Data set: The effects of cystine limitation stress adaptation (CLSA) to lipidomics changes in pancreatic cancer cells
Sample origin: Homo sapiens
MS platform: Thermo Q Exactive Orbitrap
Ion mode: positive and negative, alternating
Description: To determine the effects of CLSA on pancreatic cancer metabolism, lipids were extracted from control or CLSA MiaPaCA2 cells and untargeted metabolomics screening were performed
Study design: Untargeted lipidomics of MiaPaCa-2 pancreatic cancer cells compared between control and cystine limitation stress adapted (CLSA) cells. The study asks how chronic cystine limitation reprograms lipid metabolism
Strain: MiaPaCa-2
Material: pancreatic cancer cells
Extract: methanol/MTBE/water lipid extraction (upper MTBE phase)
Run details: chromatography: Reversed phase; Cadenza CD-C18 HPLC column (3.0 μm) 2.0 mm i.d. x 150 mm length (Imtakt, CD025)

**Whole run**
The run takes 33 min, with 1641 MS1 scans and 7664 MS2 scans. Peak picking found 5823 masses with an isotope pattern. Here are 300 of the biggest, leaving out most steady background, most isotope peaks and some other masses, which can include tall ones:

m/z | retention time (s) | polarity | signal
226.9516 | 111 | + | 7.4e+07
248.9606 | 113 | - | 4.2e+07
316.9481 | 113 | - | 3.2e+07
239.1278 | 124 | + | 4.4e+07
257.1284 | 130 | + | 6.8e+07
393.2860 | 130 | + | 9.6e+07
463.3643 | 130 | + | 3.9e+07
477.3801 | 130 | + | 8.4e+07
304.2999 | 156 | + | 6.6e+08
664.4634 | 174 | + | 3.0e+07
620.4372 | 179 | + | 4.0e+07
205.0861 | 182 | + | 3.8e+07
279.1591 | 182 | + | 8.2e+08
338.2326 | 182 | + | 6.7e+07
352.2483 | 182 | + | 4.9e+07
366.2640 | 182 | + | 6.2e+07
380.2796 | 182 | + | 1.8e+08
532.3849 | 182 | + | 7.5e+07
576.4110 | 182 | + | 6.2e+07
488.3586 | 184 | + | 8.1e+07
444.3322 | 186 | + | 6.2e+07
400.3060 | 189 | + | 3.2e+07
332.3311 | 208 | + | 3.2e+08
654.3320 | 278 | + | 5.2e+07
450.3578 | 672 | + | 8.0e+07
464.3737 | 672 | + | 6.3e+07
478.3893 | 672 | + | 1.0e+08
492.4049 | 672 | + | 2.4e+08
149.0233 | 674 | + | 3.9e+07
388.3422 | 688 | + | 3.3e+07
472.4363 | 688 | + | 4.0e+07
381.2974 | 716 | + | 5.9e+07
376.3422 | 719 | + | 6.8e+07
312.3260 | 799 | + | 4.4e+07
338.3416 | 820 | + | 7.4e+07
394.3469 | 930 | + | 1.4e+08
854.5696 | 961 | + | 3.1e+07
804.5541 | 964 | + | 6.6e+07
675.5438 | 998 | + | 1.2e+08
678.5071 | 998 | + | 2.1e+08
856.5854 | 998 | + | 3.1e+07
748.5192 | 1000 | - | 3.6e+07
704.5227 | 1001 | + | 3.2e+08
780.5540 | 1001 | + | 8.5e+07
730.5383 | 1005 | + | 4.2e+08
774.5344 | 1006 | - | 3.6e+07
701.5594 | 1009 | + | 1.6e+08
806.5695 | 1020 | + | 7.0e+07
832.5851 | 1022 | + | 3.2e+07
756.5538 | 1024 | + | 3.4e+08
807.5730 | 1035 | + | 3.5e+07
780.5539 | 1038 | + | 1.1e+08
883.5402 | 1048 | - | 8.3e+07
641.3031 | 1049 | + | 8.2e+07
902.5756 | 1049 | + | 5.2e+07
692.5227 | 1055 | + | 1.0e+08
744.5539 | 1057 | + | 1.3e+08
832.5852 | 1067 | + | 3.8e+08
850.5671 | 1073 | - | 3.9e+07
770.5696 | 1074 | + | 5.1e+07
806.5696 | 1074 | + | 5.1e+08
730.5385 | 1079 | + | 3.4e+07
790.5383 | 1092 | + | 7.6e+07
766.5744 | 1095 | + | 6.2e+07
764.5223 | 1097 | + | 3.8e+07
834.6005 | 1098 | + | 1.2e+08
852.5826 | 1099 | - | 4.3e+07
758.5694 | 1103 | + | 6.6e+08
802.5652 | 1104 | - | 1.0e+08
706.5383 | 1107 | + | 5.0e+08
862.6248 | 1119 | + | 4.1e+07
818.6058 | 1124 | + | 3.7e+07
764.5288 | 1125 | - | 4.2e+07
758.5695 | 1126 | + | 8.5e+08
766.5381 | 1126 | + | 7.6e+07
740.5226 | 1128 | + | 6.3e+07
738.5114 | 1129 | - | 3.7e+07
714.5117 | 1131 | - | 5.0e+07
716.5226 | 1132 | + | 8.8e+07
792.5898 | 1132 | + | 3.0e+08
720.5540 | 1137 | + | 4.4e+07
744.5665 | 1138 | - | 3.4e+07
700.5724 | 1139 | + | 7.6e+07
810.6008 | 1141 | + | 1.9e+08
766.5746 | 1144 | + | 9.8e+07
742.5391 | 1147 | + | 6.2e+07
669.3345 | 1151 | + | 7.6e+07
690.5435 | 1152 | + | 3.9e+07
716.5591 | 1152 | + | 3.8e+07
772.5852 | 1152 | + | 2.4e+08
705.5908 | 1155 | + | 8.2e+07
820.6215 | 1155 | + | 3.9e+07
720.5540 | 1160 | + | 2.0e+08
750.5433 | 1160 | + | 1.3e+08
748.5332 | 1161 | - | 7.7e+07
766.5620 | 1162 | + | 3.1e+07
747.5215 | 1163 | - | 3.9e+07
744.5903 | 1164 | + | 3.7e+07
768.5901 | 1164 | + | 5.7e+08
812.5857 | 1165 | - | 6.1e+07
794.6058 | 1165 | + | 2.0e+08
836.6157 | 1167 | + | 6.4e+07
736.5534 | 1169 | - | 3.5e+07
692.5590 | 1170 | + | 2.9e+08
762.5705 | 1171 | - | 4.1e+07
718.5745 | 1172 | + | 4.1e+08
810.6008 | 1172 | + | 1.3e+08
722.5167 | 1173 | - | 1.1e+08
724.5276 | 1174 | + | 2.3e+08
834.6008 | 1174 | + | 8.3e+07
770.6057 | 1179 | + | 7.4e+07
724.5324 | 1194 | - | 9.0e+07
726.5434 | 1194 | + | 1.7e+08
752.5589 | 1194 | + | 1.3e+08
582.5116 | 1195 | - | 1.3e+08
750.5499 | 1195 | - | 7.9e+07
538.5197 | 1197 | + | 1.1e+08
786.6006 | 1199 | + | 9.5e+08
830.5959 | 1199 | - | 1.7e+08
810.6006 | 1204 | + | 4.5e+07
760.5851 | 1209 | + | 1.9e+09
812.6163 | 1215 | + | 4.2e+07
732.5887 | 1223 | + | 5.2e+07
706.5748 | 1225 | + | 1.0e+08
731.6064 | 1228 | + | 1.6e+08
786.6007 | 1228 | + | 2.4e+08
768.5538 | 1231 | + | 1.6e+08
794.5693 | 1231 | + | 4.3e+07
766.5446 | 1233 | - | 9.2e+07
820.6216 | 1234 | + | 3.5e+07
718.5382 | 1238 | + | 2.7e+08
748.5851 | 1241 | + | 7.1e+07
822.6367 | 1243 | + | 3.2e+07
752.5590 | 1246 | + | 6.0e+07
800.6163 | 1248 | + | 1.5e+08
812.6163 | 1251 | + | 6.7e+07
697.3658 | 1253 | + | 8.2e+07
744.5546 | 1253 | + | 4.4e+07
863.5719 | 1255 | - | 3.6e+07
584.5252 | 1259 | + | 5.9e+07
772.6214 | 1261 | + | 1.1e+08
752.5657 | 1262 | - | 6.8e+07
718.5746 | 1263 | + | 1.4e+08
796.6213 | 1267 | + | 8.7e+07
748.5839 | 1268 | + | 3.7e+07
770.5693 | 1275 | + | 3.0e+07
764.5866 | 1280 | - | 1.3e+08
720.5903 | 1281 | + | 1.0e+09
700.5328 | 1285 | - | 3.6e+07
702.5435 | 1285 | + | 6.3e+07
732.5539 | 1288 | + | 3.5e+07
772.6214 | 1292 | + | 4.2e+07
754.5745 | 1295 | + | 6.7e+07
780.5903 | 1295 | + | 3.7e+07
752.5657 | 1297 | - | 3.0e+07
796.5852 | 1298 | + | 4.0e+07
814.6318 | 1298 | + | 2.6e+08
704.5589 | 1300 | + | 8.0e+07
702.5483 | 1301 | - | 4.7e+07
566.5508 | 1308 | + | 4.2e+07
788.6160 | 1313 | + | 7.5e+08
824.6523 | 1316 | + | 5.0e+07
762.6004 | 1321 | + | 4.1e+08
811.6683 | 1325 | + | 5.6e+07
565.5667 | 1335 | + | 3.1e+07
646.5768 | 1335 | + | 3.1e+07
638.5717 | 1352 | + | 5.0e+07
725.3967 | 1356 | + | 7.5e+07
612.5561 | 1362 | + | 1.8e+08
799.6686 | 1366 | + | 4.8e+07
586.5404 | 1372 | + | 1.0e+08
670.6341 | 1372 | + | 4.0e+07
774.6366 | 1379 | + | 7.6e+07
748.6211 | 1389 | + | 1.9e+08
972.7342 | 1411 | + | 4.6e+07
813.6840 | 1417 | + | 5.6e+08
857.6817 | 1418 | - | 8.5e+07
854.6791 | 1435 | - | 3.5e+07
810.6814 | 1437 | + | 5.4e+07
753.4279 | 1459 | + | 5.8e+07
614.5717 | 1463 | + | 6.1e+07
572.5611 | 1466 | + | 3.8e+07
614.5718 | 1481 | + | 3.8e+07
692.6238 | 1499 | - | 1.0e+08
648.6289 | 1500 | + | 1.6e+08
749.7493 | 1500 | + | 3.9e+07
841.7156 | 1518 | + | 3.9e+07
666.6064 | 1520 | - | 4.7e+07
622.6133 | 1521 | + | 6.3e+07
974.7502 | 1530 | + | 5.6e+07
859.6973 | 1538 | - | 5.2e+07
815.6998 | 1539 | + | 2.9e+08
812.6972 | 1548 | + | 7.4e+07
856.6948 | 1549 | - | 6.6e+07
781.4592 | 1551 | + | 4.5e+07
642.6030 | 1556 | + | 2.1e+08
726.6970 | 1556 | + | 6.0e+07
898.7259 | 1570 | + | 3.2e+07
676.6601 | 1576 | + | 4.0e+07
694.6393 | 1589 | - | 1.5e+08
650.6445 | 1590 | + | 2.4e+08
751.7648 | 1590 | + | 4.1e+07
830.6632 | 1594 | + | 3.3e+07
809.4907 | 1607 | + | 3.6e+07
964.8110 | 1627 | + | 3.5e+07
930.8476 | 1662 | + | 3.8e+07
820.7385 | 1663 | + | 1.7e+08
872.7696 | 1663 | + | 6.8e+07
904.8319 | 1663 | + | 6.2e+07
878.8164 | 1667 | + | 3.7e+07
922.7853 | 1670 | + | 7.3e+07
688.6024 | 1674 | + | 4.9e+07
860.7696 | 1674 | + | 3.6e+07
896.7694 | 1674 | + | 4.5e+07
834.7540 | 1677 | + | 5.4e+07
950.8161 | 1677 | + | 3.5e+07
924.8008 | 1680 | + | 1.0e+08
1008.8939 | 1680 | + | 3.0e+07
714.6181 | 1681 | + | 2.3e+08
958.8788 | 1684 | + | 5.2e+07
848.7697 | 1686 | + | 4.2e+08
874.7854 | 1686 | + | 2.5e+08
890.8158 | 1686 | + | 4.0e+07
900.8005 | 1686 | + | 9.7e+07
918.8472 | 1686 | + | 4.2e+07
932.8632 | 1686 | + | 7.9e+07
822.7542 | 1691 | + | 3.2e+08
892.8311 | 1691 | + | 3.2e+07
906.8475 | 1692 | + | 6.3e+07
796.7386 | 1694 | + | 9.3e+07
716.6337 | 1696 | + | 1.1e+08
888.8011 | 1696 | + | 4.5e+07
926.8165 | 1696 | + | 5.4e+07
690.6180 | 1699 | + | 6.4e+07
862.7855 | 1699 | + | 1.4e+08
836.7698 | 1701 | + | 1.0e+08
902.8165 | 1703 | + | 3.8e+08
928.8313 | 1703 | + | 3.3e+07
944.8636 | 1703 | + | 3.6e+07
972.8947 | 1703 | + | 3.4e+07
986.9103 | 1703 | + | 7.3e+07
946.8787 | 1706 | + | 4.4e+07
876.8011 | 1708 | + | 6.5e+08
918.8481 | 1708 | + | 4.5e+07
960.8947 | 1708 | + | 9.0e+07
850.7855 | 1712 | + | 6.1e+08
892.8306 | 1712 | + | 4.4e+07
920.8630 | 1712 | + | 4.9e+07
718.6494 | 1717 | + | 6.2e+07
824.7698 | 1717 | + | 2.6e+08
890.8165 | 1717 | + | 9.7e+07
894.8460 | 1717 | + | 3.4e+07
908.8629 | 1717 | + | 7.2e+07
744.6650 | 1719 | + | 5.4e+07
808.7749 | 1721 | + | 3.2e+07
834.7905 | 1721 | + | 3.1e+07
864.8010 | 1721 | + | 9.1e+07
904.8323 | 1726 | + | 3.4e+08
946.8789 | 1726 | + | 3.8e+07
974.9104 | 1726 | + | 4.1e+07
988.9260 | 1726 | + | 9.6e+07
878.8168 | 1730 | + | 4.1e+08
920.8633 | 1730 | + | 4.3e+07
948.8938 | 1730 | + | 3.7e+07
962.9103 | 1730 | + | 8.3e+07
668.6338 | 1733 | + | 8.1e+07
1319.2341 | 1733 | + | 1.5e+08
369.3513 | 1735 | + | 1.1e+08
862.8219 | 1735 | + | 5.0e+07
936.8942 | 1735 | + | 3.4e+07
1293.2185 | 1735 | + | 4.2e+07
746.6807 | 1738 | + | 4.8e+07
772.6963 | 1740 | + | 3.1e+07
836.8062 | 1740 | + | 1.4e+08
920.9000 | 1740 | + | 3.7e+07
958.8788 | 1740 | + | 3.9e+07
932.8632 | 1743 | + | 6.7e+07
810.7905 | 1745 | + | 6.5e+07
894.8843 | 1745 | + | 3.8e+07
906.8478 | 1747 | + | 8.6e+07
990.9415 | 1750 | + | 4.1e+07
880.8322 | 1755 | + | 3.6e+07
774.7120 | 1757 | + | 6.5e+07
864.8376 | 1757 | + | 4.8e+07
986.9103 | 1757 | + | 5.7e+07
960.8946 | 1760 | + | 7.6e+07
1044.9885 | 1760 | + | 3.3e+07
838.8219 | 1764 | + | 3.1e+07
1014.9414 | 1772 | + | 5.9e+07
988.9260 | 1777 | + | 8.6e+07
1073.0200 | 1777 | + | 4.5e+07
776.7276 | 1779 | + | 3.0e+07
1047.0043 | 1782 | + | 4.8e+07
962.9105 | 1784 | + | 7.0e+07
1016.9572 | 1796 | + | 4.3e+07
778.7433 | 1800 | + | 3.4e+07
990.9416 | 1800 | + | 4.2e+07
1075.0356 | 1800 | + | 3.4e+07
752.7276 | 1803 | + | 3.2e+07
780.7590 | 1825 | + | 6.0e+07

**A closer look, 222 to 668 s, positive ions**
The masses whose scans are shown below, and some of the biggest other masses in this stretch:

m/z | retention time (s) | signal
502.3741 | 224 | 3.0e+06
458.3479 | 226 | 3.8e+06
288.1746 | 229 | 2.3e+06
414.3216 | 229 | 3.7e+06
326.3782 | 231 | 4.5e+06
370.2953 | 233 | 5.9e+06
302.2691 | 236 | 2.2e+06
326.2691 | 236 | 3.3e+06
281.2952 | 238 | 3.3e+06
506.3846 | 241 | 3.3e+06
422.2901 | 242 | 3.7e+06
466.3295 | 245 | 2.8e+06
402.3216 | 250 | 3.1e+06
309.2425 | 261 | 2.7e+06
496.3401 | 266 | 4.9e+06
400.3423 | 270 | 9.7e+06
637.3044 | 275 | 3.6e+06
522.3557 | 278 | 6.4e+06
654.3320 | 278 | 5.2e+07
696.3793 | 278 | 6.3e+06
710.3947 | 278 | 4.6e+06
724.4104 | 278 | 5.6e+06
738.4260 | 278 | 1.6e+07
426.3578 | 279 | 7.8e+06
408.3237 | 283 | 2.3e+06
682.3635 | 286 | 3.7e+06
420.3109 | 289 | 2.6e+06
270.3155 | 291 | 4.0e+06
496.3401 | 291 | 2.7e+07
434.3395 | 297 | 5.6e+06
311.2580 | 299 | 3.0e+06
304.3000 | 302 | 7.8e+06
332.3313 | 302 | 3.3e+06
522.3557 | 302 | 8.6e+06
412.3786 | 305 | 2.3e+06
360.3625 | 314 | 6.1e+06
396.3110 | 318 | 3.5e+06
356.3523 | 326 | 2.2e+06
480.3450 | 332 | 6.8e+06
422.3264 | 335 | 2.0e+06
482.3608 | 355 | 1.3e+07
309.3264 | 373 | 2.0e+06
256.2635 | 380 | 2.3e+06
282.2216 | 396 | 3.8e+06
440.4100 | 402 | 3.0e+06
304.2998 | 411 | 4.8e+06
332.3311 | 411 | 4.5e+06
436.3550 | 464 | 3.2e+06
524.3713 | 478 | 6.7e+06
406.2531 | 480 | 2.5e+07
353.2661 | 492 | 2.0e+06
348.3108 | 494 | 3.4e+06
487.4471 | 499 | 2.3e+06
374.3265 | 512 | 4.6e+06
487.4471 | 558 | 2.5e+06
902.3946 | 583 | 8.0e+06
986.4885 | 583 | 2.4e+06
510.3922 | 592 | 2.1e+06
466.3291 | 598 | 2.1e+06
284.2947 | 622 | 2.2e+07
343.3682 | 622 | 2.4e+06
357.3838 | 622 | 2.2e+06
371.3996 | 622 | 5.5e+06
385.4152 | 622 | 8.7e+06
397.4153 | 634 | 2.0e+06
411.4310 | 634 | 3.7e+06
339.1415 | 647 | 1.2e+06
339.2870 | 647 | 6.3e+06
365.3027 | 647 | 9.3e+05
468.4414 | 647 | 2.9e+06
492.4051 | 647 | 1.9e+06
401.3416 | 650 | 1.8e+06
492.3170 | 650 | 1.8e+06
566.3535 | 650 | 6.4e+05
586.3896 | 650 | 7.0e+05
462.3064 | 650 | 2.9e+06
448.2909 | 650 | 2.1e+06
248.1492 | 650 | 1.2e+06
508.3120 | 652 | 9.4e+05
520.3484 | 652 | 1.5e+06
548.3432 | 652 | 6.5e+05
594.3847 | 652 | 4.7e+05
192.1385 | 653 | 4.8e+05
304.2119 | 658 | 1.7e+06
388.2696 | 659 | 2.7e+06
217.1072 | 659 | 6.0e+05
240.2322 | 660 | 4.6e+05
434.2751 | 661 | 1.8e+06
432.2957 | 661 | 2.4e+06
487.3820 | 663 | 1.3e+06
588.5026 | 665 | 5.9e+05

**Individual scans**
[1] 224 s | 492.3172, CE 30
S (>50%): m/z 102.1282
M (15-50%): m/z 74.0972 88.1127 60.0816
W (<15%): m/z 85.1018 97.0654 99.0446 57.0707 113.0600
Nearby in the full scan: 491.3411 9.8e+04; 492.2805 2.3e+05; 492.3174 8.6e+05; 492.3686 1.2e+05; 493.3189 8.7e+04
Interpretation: Formula candidates: C24H46NO9+, score 0.89. Under C24H46NO9+: fragments: 97.0654 C6H9O+, 85.1018 C6H13+.

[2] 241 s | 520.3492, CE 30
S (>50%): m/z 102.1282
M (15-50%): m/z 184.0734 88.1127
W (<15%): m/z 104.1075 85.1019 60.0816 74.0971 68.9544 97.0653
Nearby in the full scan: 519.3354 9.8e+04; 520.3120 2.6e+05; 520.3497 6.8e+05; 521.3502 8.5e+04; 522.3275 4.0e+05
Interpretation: Formula candidates: C26H50NO9+, score 0.51. Under C26H50NO9+: fragment formulas: 104.1075 C5H14NO+, 102.1282 C6H16N+, 97.0653 C6H9O+, 88.1127 C5H14N+, 85.1019 C6H13+, 74.0971 C4H12N+, 60.0816 C3H10N+.

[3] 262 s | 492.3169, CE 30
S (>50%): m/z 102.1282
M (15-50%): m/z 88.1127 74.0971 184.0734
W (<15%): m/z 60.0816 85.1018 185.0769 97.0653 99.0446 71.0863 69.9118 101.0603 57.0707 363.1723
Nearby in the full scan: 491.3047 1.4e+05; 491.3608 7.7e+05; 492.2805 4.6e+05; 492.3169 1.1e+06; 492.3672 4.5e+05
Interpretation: Formula candidates: C24H46NO9+, score 0.87. Under C24H46NO9+: fragments: 97.0653 C6H9O+, 85.1018 C6H13+.

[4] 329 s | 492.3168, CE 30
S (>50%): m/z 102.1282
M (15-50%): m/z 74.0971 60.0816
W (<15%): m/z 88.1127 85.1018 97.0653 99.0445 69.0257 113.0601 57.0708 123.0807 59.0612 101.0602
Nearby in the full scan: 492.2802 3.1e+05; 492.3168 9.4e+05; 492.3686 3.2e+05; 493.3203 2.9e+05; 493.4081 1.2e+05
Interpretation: Formula candidates: C24H46NO9+, score 0.87. Under C24H46NO9+: peaks explained: 97.0653 C6H9O+, 85.1018 C6H13+.

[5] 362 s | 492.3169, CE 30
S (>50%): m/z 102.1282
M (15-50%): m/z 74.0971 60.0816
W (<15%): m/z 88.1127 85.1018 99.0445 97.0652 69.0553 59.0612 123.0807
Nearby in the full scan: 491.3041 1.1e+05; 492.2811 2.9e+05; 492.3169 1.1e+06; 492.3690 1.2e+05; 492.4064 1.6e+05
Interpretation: Formula candidates: C24H46NO9+, score 0.88. Under C24H46NO9+: fragment formulas: 99.0445 C5H7O2+, 85.1018 C6H13+.

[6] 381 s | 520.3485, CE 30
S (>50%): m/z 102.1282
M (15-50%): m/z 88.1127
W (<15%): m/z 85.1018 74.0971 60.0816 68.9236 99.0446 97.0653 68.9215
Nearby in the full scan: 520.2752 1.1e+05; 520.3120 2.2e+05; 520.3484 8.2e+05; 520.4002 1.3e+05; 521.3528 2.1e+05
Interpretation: Low-mass fragments fit 102.1282 C6H16N+, 88.1127 C5H14N+, 85.1018 C6H13+, 74.0971 C4H12N+. Formula candidates: C26H50NO9+, score 0.84.

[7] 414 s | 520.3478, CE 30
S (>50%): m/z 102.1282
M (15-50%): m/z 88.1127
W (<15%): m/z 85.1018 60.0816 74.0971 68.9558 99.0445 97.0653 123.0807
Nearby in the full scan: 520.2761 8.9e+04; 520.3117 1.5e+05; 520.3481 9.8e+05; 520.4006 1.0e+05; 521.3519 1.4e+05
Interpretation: Formula candidates: C26H50NO9+, score 0.87. Under C26H50NO9+: assigned ions: 102.1282 C6H16N+, 99.0445 C5H7O2+, 88.1127 C5H14N+, 85.1018 C6H13+, 74.0971 C4H12N+, 60.0816 C3H10N+.

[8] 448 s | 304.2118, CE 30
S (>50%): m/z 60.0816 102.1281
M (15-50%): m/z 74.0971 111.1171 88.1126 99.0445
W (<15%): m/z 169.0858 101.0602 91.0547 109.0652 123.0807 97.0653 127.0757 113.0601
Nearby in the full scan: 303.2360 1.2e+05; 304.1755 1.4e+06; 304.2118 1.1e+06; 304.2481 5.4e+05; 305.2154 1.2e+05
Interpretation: Ion formula probably C15H30NO5+. This spectrum alone may not be enough to confirm it. The spectrum may be mixed.
Assigned peaks:
- 127.0757 C7H11O2+
- 123.0807 C8H11O+
- 113.0601 C6H9O2+
- 111.1171 C8H15+
- 109.0652 C7H9O+
- 101.0602 C5H9O2+
- 99.0445 C5H7O2+
- 97.0653 C6H9O+
- 91.0547 C7H7+

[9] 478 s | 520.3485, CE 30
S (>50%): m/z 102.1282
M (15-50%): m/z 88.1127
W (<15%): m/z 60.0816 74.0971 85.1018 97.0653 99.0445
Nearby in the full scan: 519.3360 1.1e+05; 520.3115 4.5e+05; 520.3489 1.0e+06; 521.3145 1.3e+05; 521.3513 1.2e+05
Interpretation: Formula candidates: C26H50NO9+, score 0.89. Under C26H50NO9+: fragments: 102.1282 C6H16N+, 88.1127 C5H14N+, 85.1018 C6H13+, 74.0971 C4H12N+, 60.0816 C3H10N+.

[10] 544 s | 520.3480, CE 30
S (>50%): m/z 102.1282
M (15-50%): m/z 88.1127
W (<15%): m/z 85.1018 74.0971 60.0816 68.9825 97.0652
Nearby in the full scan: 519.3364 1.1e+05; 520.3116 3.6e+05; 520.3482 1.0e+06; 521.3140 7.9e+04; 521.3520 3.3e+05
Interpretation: Formula candidates: C26H50NO9+, score 0.88. Under C26H50NO9+: peaks explained: 102.1282 C6H16N+, 88.1127 C5H14N+, 85.1018 C6H13+, 74.0971 C4H12N+, 60.0816 C3H10N+.

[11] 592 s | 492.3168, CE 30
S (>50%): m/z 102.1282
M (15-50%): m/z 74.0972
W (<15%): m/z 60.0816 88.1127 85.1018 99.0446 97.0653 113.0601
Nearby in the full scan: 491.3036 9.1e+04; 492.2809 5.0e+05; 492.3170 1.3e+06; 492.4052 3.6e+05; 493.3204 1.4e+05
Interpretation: Low-mass fragments fit 102.1282 C6H16N+, 88.1127 C5H14N+, 85.1018 C6H13+, 74.0972 C4H12N+, 60.0816 C3H10N+. Formula candidates: C24H46NO9+, score 0.88.

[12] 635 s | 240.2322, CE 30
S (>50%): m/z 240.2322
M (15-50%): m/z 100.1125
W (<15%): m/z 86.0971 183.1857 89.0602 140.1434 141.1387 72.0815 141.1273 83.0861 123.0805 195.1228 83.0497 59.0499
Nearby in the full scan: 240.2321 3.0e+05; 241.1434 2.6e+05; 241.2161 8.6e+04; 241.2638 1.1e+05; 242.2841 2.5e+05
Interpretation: Ion formula probably C15H30NO+.
Assigned peaks:
- 240.2322 C15H30NO+ (precursor)
- 141.1273 C9H17O+ loss of C6H13N
- 140.1434 C9H18N+
- 123.0805 C8H11O+
- 100.1125 C6H14N+
- 86.0971 C5H12N+
- 83.0861 C6H11+
- 83.0497 C5H7O+
- 72.0815 C4H10N+
- 59.0499 C3H7O+

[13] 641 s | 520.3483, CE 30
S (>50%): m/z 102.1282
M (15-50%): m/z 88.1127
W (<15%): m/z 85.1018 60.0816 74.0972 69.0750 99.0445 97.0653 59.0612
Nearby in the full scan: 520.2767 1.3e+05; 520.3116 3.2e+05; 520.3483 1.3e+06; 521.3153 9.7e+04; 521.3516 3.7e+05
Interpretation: Low-mass fragments fit 102.1282 C6H16N+, 88.1127 C5H14N+, 85.1018 C6H13+, 74.0972 C4H12N+, 60.0816 C3H10N+. Formula candidates: C26H50NO9+, score 0.87.

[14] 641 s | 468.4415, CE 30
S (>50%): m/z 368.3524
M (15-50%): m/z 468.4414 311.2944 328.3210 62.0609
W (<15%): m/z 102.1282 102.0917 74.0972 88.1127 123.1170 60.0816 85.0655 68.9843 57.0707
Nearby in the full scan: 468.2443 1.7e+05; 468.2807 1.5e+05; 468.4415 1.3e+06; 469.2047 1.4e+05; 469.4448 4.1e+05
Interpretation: Tentatively CCCCCCCCCCCCCCCCCC(=O)OCCN1C(C)(C)CC(O)CC1(C)C or a related isomer (C29H57NO3, [M+H]+). Class: Fatty Acyls.
Assigned peaks:
- 468.4414 C29H58NO3+ (precursor)
- 368.3524 C23H46NO2+
- 328.3210 C20H42NO2+
- 311.2944 C20H39O2+
- 123.1170 C9H15+
- 102.1282 C6H16N+
- 102.0917 C5H12NO+
- 88.1127 C5H14N+
- 85.0655 C5H9O+
- 74.0972 C4H12N+
- 62.0609 C2H8NO+
- 60.0816 C3H10N+

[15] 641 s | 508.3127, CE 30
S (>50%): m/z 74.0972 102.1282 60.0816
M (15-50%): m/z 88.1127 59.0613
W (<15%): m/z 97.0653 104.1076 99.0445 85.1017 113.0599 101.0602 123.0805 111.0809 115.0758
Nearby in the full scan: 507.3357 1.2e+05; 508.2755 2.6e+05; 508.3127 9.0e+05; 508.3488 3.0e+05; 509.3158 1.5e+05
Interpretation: Low-mass fragments fit 123.0805 C8H11O+, 113.0599 C6H9O2+, 104.1076 C5H14NO+, 102.1282 C6H16N+, 101.0602 C5H9O2+, 99.0445 C5H7O2+, 97.0653 C6H9O+, 88.1127 C5H14N+, 85.1017 C6H13+, 74.0972 C4H12N+.

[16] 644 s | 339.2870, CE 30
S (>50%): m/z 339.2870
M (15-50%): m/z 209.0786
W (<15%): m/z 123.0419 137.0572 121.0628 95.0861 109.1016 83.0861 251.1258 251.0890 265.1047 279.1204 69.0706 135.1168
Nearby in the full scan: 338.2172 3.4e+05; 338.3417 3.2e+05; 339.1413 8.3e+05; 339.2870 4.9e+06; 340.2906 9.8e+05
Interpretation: Low-mass fragments fit 135.1168 C10H15+, 109.1016 C8H13+, 95.0861 C7H11+, 83.0861 C6H11+, 69.0706 C5H9+.

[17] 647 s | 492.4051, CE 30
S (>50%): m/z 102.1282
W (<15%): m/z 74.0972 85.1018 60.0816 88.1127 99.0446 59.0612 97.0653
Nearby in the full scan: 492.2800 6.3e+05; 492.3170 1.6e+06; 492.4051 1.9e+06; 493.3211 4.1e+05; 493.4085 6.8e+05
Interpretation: Ion formula probably C30H54NO4+. The spectrum may be mixed.
Assigned peaks:
- 85.1018 C6H13+

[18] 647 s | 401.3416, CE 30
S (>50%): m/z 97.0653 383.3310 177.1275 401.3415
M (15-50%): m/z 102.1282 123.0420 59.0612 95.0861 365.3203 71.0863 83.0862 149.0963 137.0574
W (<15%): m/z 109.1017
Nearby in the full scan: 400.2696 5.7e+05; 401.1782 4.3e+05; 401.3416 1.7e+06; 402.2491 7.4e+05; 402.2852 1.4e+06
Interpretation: [M+H]+ of C27H44O2; best candidate, uncertain: 7-alpha-hydroxy-4-cholesten-3-one, CC(C)CCCC(C)C1CCC2C3C(O)CC4=CC(=O)CCC4(C)C3CCC12C. Class: Steroids and steroid derivatives.
Candidates for C27H44O2 [M+H]+, with the chance of each:
- 7-alpha-hydroxy-4-cholesten-3-one, CC(C)CCCC(C)C1CCC2C3C(O)CC4=CC(=O)CCC4(C)C3CCC12C: 0.51
- CC(C)CCCC(C)C1CC(O)C2C3CC=C4CC(=O)CCC4(C)C3CCC12C: 0.08
- CC(C)CCCC(C)C1CCC2C3CC(O)C4=CC(=O)CCC4(C)C3CCC12C: 0.06
- CC(C)CCCC(C)C1CCC2C3CCC4=CC(=O)CCC4(C)C3C(O)CC12C: 0.05
- CC(C)CCCC(C)C1CCC2C3CCC4=CC(=O)CC(O)C4(C)C3CCC12C: 0.04
- none of these: 0.26
Assigned peaks:
- 401.3415 C27H45O2+ (precursor)
- 383.3310 C27H43O+ loss of H2O
- 365.3203 C27H41+ loss of 2 H2O
- 177.1275 C12H17O+
- 149.0963 C10H13O+
- 109.1017 C8H13+
- 97.0653 C6H9O+
- 95.0861 C7H11+
- 83.0862 C6H11+
- 71.0863 C5H11+

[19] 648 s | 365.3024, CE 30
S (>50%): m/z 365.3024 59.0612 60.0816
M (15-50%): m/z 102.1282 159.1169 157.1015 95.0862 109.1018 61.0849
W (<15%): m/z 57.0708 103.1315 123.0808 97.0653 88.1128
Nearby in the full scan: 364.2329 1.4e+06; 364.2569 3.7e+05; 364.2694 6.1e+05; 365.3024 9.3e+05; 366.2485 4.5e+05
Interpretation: Low-mass fragments fit 159.1169 C12H15+, 157.1015 C12H13+, 123.0808 C8H11O+, 109.1018 C8H13+, 102.1282 C6H16N+, 97.0653 C6H9O+, 95.0862 C7H11+, 88.1128 C5H14N+.

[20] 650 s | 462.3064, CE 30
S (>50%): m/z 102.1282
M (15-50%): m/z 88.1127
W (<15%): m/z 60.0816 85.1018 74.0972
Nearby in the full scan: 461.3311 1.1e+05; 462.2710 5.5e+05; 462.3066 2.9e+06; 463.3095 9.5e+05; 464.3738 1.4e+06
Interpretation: Low-mass fragments fit 102.1282 C6H16N+, 88.1127 C5H14N+, 85.1018 C6H13+, 74.0972 C4H12N+. Formula candidates: C23H44NO8+, score 0.83.

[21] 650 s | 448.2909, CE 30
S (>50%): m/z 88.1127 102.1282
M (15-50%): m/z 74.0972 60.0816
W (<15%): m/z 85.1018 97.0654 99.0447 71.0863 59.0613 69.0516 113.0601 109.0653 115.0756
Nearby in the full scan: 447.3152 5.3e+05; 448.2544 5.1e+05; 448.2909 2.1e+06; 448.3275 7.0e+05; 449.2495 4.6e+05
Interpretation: Formula candidates: C22H42NO8+, score 0.85. Under C22H42NO8+: fragments: 99.0447 C5H7O2+, 97.0654 C6H9O+, 85.1018 C6H13+, 71.0863 C5H11+.

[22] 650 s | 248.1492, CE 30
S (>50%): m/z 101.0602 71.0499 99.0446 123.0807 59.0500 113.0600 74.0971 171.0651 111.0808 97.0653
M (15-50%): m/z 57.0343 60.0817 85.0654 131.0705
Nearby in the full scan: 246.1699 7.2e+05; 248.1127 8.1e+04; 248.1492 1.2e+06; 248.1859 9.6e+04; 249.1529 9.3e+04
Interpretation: Ion formula probably C11H22NO5+.
Assigned peaks:
- 171.0651 C8H11O4+
- 131.0705 C6H11O3+
- 123.0807 C8H11O+
- 113.0600 C6H9O2+
- 111.0808 C7H11O+
- 101.0602 C5H9O2+
- 99.0446 C5H7O2+
- 97.0653 C6H9O+
- 85.0654 C5H9O+
- 71.0499 C4H7O+
- 59.0500 C3H7O+
- 57.0343 C3H5O+

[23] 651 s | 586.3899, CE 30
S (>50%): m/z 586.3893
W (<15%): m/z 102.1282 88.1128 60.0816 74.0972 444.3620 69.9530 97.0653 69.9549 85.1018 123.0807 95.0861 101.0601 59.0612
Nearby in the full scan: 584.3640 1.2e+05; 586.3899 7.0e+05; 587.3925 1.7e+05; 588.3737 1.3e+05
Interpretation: Formula candidates: C38H52NO4+, score 0.72. Under C38H52NO4+: fragments: 444.3620 C32H46N+, 123.0807 C8H11O+, 102.1282 C6H16N+, 101.0601 C5H9O2+, 97.0653 C6H9O+, 95.0861 C7H11+, 88.1128 C5H14N+, 85.1018 C6H13+, 74.0972 C4H12N+, 60.0816 C3H10N+.

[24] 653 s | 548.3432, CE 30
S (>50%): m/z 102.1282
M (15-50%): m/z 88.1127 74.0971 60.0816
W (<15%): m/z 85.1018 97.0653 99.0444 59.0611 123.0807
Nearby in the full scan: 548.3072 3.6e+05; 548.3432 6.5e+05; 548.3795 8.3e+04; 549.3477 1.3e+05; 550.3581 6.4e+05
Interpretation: Formula candidates: C27H50NO10+, score 0.86. Under C27H50NO10+: peaks explained: 123.0807 C8H11O+, 99.0444 C5H7O2+, 97.0653 C6H9O+, 85.1018 C6H13+.

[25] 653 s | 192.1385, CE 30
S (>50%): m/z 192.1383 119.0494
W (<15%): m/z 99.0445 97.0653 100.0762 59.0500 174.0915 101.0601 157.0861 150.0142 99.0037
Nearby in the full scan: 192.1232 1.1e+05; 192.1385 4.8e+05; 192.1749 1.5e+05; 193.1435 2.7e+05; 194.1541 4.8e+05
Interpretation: Low-mass fragments fit 100.0762 C5H10NO+, 97.0653 C6H9O+.

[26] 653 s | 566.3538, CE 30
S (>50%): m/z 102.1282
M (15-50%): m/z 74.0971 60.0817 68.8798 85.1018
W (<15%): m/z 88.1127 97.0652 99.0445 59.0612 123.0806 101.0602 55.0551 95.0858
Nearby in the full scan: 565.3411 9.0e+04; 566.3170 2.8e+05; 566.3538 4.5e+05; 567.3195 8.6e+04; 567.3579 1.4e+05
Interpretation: Formula candidates: C27H52NO11+, score 0.69. Under C27H52NO11+: assigned product ions: 99.0445 C5H7O2+, 97.0652 C6H9O+, 85.1018 C6H13+.

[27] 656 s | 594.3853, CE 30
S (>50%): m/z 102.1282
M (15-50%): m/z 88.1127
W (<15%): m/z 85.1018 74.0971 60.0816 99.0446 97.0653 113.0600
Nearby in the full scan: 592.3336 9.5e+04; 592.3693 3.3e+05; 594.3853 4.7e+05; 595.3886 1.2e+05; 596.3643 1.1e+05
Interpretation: Formula candidates: C29H56NO11+, score 0.82. Under C29H56NO11+: assigned ions: 99.0446 C5H7O2+, 97.0653 C6H9O+, 85.1018 C6H13+.

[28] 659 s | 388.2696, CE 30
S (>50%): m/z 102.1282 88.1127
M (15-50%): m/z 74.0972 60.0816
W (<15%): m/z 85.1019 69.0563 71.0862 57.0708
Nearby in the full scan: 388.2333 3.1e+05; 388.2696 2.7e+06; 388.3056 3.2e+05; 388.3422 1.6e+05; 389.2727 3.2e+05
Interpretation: Ion formula probably C20H38NO6+.
Assigned peaks:
- 85.1019 C6H13+

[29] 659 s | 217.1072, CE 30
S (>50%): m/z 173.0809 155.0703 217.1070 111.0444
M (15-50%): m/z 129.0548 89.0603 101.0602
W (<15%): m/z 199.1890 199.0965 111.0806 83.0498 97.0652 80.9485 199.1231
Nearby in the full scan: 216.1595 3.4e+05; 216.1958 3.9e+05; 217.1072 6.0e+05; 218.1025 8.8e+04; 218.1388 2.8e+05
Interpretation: Tentatively Lactone G (AA-DEG), O=C1CCCCC(=O)OCCOCCO1 or a related isomer (C10H16O5, [M+H]+).
Candidates for C10H16O5 [M+H]+, with the chance of each:
- Lactone G (AA-DEG), O=C1CCCCC(=O)OCCOCCO1: 0.30
- none of these: 0.70
Assigned peaks:
- 217.1070 C10H17O5+ (precursor)
- 199.0965 C10H15O4+ loss of H2O
- 173.0809 C8H13O4+ loss of C2H4O
- 155.0703 C8H11O3+ loss of C2H6O2
- 129.0548 C6H9O3+ loss of C4H8O2
- 111.0806 C7H11O+
- 111.0444 C6H7O2+
- 101.0602 C5H9O2+
- 97.0652 C6H9O+
- 89.0603 C4H9O2+
- 83.0498 C5H7O+

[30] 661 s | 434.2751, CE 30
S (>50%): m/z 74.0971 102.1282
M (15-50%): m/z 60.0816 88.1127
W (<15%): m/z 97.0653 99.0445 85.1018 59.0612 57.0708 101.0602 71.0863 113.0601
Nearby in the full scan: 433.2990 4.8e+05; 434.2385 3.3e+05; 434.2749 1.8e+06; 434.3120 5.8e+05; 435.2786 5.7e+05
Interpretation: Formula candidates: C21H40NO8+, score 0.87. Under C21H40NO8+: assigned ions: 99.0445 C5H7O2+, 97.0653 C6H9O+, 85.1018 C6H13+.

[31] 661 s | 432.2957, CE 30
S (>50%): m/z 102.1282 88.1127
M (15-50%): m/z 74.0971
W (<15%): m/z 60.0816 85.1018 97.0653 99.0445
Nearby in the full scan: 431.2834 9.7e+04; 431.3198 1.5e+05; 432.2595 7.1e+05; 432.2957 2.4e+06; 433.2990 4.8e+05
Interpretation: Ion formula probably C22H42NO7+.
Assigned peaks:
- 85.1018 C6H13+

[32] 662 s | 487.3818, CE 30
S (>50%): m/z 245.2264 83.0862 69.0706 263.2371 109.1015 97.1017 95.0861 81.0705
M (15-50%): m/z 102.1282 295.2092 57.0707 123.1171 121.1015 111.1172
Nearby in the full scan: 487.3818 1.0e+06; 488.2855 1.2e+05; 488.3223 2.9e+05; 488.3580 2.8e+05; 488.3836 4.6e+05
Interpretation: Low-mass fragments fit 123.1171 C9H15+, 121.1015 C9H13+, 111.1172 C8H15+, 109.1015 C8H13+, 102.1282 C6H16N+, 97.1017 C7H13+, 95.0861 C7H11+, 83.0862 C6H11+, 81.0705 C6H9+, 69.0706 C5H9+.

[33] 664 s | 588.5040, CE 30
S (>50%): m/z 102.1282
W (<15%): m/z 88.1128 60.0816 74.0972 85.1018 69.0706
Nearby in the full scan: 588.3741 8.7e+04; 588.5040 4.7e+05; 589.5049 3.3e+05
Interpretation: Low-mass fragments fit 102.1282 C6H16N+, 88.1128 C5H14N+, 74.0972 C4H12N+.

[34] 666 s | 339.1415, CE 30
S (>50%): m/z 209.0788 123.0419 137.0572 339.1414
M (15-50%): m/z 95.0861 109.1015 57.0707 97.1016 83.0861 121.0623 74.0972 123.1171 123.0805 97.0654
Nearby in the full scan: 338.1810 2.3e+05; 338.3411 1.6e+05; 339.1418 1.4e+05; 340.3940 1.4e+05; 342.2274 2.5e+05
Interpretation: Ion formula probably C15H24NaO7+.
Assigned peaks:
- 339.1414 C15H24NaO7+ (precursor)
- 209.0788 C9H14NaO4+
- 137.0572 C6H10NaO2+
- 123.1171 C9H15+
- 123.0805 C8H11O+
- 123.0419 C5H8NaO2+
- 121.0623 C6H10NaO+
- 109.1015 C8H13+
- 97.1016 C7H13+
- 97.0654 C6H9O+
- 95.0861 C7H11+
- 83.0861 C6H11+
- 57.0707 C4H9+

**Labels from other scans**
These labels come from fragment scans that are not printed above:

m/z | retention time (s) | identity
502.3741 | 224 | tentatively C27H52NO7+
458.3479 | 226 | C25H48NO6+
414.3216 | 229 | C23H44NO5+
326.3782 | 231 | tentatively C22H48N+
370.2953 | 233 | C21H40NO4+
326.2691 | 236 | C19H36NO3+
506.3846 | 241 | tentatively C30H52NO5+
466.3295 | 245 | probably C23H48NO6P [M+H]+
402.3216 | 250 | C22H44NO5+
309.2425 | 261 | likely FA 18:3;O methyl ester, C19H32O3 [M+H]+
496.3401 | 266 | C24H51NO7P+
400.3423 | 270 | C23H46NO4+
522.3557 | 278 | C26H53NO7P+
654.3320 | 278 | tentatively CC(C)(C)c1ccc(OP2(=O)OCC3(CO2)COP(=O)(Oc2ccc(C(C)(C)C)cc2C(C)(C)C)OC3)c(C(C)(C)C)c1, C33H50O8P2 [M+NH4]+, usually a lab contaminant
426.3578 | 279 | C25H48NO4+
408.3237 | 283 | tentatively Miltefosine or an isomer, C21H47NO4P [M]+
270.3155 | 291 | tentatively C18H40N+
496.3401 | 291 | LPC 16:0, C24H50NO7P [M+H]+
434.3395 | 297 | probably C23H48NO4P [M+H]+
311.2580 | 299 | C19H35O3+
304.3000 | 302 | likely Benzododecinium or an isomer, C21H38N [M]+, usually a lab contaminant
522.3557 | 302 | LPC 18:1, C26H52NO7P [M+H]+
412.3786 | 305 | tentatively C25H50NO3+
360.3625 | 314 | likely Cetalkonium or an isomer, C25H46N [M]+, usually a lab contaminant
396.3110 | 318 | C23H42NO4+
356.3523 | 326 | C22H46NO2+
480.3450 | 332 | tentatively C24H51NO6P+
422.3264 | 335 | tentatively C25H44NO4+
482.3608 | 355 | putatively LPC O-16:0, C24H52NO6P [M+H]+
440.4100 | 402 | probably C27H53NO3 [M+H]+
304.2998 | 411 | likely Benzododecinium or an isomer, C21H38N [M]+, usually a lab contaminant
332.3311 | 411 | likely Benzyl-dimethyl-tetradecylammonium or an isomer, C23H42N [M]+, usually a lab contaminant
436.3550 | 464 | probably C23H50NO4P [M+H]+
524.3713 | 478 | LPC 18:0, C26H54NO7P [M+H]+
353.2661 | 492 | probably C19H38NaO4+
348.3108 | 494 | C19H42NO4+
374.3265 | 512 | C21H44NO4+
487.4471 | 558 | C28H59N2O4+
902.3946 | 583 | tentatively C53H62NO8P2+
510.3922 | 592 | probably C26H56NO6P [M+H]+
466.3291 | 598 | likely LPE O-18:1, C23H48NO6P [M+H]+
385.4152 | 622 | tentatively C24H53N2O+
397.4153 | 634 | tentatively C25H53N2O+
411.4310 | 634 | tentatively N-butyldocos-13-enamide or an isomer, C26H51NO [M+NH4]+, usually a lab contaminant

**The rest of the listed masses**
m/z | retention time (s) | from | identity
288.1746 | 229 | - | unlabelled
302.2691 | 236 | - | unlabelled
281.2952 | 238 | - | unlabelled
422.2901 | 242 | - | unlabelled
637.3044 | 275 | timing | probably [M+H]+ of the molecule that gives 654.3320 (C33H50O8P2), usually a lab contaminant
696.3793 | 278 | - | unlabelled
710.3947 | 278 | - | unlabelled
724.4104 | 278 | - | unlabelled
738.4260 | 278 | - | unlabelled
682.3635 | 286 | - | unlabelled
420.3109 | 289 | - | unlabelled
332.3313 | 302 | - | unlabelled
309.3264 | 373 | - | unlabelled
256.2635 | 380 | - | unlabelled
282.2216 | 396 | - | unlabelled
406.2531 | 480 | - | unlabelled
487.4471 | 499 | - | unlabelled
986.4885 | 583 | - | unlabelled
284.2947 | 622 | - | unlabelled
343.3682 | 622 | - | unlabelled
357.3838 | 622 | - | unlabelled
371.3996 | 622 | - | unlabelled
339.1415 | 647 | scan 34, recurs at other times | tentatively C15H24NaO7+ (perhaps background, or a peak's tail)
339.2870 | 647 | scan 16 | unlabelled
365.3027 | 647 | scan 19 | unlabelled
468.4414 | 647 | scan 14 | tentatively CCCCCCCCCCCCCCCCCC(=O)OCCN1C(C)(C)CC(O)CC1(C)C or an isomer, C29H57NO3 [M+H]+, usually a lab contaminant
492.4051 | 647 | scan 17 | tentatively C30H54NO4+ (the spectrum may be mixed)
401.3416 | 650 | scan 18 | tentatively 7-alpha-hydroxy-4-cholesten-3-one, C27H44O2 [M+H]+
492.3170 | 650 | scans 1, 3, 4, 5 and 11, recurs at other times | unlabelled (perhaps background, or a peak's tail)
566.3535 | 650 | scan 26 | unlabelled
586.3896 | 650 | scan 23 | unlabelled
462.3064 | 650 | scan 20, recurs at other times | unlabelled (perhaps background, or a peak's tail)
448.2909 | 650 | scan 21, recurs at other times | unlabelled (perhaps background, or a peak's tail)
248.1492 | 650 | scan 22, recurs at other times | tentatively C11H22NO5+ (perhaps background, or a peak's tail)
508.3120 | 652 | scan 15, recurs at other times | unlabelled (perhaps background, or a peak's tail)
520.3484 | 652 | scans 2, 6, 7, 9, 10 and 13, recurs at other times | unlabelled (perhaps background, or a peak's tail)
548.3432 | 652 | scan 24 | unlabelled
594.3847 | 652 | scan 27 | unlabelled
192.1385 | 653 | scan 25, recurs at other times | unlabelled (perhaps background, or a peak's tail)
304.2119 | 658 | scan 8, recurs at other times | tentatively C15H30NO5+ (the spectrum may be mixed) (perhaps background, or a peak's tail)
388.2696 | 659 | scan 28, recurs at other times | tentatively C20H38NO6+ (perhaps background, or a peak's tail)
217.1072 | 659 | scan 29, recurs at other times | tentatively Lactone G (AA-DEG) or an isomer, C10H16O5 [M+H]+, usually a lab contaminant (perhaps background, or a peak's tail)
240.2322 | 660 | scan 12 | tentatively C15H30NO+
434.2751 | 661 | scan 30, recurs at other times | unlabelled (perhaps background, or a peak's tail)
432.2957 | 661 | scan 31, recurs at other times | tentatively C22H42NO7+ (perhaps background, or a peak's tail)
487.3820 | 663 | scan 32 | unlabelled
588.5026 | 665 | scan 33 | unlabelled

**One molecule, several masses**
- At 278 s, 2 masses probably come from one molecule, tentatively CC(C)(C)c1ccc(OP2(=O)OCC3(CO2)COP(=O)(Oc2ccc(C(C)(C)C)cc2C(C)(C)C)OC3)c(C(C)(C)C)c1 (C33H50O8P2), usually a lab contaminant: 654.3320 [M+NH4]+ and 637.3044 [M+H]+.